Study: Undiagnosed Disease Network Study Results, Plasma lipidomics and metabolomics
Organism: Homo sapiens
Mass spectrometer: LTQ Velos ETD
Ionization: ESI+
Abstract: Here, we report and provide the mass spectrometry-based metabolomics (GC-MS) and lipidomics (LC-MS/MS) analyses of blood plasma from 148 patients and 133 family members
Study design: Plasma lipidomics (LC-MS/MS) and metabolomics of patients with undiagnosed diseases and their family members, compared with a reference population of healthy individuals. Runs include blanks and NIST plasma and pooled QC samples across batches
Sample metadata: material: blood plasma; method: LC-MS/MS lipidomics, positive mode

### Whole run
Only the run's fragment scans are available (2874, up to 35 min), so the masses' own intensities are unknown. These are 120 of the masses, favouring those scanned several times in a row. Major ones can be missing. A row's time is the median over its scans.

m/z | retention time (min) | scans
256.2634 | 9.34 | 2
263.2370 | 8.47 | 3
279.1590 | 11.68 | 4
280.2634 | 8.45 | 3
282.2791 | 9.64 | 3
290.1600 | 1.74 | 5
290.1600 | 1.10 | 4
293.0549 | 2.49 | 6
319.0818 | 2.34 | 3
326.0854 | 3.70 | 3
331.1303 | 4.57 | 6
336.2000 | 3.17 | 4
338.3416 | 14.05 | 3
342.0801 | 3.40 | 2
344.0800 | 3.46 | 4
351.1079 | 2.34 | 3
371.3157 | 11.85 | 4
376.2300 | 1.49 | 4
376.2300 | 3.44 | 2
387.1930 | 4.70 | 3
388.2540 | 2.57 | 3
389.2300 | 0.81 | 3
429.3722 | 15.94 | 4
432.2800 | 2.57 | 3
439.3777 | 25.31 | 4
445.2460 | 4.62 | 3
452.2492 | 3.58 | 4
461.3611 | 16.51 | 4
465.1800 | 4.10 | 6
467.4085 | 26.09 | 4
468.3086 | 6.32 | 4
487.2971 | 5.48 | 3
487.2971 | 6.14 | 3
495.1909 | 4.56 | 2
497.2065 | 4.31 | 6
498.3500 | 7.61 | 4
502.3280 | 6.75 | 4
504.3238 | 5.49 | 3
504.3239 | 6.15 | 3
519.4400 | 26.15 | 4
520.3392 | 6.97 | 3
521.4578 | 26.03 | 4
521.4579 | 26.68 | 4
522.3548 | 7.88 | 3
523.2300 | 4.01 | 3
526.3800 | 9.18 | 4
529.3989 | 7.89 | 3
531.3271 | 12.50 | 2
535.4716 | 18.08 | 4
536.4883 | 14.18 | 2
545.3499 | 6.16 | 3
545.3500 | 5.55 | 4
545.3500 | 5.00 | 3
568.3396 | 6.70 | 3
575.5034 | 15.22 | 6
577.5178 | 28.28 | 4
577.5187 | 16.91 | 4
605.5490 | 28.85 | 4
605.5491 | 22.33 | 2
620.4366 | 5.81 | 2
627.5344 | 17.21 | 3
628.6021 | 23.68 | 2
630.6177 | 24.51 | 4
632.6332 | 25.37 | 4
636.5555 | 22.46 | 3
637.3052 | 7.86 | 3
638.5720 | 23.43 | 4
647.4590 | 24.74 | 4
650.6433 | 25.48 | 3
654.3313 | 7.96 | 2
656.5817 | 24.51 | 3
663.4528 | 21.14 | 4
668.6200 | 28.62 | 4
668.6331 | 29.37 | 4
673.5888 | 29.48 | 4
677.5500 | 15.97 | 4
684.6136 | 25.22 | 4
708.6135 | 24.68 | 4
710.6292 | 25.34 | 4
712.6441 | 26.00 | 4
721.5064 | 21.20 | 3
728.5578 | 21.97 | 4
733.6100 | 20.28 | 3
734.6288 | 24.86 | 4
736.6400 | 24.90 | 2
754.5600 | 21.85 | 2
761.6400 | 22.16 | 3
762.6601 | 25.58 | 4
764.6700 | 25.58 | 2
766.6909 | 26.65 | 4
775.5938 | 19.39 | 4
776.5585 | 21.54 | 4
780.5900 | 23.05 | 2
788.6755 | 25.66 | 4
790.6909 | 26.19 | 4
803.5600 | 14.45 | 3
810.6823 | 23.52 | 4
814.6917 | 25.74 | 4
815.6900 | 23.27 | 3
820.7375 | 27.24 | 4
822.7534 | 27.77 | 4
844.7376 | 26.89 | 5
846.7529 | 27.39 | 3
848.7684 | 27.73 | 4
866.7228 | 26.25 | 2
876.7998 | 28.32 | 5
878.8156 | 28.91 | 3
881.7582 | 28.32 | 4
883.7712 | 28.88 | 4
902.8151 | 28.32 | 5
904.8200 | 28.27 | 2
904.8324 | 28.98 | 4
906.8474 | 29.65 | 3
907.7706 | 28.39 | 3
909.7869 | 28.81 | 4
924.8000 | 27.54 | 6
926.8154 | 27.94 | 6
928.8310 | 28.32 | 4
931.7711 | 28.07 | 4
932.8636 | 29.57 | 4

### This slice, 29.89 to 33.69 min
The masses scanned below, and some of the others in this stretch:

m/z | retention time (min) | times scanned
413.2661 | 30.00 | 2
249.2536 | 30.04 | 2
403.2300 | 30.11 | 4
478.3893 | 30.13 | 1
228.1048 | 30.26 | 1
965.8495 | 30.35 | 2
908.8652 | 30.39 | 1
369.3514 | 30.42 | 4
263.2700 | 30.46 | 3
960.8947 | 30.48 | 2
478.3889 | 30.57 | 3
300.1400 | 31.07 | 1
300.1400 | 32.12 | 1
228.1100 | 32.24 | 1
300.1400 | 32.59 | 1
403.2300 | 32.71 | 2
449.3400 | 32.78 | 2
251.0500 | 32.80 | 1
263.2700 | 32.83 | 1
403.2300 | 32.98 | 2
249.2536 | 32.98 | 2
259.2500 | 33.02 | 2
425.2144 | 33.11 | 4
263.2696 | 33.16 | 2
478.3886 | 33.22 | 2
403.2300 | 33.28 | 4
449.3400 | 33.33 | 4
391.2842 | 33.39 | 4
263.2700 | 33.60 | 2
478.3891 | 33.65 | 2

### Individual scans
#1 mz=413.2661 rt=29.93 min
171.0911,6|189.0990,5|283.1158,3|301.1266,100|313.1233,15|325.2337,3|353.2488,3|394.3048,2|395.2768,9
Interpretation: Tentative composition C24H38NaO4+. A better scan would help confirm this. Much of the strong signal is not assigned to this ion.

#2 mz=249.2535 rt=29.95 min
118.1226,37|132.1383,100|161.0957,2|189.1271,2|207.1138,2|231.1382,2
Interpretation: By mass alone: 132.1383 C7H18NO+, 118.1226 C6H16NO+.

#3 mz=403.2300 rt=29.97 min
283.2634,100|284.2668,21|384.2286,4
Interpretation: Formula candidates: C24H35O3S+, score 0.30.

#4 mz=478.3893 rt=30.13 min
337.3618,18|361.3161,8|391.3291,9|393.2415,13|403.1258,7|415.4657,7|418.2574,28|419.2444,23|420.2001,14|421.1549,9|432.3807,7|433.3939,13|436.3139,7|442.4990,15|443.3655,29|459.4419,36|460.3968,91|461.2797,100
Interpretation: Tentative composition C29H52NO4+. A better scan would help confirm this. Much of the strong signal is not assigned to this ion.

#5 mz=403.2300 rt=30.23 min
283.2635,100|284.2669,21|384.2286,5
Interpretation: Formula candidates: C24H35O3S+, score 0.37.

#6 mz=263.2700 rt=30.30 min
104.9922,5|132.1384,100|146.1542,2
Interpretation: Tentative composition C14H35N2O2+.

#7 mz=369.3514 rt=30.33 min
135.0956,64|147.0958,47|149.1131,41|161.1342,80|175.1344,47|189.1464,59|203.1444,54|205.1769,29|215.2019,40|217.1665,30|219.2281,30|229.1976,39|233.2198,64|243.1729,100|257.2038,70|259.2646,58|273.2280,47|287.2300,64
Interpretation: Tentative composition C27H45+. A better scan would help confirm this. Much of the strong signal is not assigned to this ion.

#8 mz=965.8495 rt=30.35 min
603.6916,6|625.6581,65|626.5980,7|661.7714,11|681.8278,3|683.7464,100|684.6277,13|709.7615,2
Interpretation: The ion is C61H114NaO6+. A better scan would help confirm this.

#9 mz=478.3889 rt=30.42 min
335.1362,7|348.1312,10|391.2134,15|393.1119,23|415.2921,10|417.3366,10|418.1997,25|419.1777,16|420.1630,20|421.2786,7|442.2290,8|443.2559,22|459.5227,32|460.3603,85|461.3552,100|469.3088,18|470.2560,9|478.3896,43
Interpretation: Tentative composition C29H52NO4+. A better scan would help confirm this.

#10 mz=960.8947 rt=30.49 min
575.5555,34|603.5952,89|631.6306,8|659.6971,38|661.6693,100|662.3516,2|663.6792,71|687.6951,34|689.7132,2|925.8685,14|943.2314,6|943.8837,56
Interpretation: Tentative composition C61H118NO6+.

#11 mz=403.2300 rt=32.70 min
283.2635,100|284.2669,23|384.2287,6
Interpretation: Formula candidates: C24H35O3S+, score 0.34.

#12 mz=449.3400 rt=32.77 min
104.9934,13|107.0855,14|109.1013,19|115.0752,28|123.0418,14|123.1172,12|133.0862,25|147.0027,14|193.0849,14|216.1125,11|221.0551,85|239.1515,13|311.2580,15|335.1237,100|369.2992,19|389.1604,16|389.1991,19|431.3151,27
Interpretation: By mass alone: 133.0862 C6H13O3+, 123.1172 C9H15+, 115.0752 C6H11O2+, 109.1013 C8H13+, 107.0855 C8H11+.

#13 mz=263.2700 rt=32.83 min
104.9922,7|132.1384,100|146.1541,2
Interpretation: Tentative composition C14H35N2O2+.

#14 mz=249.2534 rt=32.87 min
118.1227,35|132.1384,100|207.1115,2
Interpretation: By mass alone: 132.1384 C7H18NO+, 118.1227 C6H16NO+.

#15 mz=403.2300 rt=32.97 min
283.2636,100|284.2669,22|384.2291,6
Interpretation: Formula candidates: C24H35O3S+, score 0.43.

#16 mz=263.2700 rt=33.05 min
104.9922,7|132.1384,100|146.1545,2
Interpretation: Tentative composition C14H35N2O2+.

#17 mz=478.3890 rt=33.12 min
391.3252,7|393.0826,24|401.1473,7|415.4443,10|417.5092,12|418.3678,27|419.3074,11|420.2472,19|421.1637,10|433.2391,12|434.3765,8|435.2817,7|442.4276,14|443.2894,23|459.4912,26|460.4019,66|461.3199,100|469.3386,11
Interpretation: Losses from the precursor: C2H4O2 to 418.3678. Tentative composition C29H52NO4+. Much of the strong signal is not assigned to this ion.

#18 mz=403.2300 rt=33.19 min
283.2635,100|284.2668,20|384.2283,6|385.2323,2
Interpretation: Formula candidates: C24H35O3S+, score 0.37.

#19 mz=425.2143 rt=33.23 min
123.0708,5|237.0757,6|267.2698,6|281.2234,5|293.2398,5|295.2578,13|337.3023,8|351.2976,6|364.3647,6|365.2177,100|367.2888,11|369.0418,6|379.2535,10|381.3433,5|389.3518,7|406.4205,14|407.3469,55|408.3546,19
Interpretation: Tentative composition C20H34NaO8+.

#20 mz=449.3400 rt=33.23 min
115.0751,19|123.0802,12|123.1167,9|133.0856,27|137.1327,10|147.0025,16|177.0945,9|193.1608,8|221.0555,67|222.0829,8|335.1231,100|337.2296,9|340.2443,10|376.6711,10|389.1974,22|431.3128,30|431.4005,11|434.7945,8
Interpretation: By mass alone: 137.1327 C10H17+, 123.1167 C9H15+, 123.0802 C8H11O+, 115.0751 C6H11O2+.

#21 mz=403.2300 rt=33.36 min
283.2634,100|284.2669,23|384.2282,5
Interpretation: Formula candidates: C24H35O3S+, score 0.30.

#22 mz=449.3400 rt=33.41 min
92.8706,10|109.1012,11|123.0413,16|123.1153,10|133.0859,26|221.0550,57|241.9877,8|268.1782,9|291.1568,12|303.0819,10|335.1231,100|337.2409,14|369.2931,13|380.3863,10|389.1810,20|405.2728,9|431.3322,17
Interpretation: By mass alone: 133.0859 C6H13O3+, 109.1012 C8H13+.

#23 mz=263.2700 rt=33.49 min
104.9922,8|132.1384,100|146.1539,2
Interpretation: Tentative composition C14H35N2O2+.

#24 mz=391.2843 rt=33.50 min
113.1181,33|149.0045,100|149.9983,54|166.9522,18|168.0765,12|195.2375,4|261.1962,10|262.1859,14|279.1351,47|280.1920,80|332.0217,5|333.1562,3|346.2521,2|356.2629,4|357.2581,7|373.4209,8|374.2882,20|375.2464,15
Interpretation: The ion is C24H39O4+. A better scan would help confirm this. Much of the strong signal is not assigned to this ion.

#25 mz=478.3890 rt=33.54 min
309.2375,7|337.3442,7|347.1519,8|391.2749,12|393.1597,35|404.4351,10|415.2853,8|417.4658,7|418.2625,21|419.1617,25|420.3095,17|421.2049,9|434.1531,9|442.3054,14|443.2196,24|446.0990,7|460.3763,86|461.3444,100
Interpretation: Tentative composition C29H52NO4+.

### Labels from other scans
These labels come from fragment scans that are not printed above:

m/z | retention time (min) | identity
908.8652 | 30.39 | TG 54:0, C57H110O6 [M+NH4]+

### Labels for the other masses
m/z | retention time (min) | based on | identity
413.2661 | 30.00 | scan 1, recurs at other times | tentatively C24H38NaO4+ (the spectrum may be mixed) (perhaps background, or a peak's tail)
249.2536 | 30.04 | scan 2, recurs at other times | unknown (perhaps background, or a peak's tail)
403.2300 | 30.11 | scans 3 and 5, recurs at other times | unknown (perhaps background, or a peak's tail)
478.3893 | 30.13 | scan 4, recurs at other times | tentatively C29H52NO4+ (the spectrum may be mixed) (perhaps background, or a peak's tail)
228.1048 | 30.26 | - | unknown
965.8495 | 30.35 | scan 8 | probably C61H114NaO6+
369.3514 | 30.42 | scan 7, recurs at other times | tentatively C27H45+ (the spectrum may be mixed) (perhaps background, or a peak's tail)
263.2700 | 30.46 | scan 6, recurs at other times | tentatively C14H35N2O2+ (perhaps background, or a peak's tail)
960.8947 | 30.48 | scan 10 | tentatively C61H118NO6+
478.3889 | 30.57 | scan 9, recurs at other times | tentatively C29H52NO4+ (perhaps background, or a peak's tail)
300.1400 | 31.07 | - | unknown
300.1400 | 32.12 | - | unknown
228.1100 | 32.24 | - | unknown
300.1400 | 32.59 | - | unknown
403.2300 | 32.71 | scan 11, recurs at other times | unknown (perhaps background, or a peak's tail)
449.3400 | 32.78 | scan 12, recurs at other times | unknown (perhaps background, or a peak's tail)
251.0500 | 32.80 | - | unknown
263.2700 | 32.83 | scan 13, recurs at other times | tentatively C14H35N2O2+ (perhaps background, or a peak's tail)
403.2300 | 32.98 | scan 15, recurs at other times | unknown (perhaps background, or a peak's tail)
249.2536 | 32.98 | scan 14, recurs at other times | unknown (perhaps background, or a peak's tail)
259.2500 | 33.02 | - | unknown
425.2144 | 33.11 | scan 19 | tentatively C20H34NaO8+
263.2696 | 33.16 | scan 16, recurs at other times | tentatively C14H35N2O2+ (perhaps background, or a peak's tail)
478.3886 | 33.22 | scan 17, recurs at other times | tentatively C29H52NO4+ (the spectrum may be mixed) (perhaps background, or a peak's tail)
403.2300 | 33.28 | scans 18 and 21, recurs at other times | unknown (perhaps background, or a peak's tail)
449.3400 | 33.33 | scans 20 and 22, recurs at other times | unknown (perhaps background, or a peak's tail)
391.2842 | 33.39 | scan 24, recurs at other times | probably C24H39O4+ (the spectrum may be mixed) (perhaps background, or a peak's tail)
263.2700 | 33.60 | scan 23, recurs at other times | tentatively C14H35N2O2+ (perhaps background, or a peak's tail)
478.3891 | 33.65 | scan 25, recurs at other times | tentatively C29H52NO4+ (perhaps background, or a peak's tail)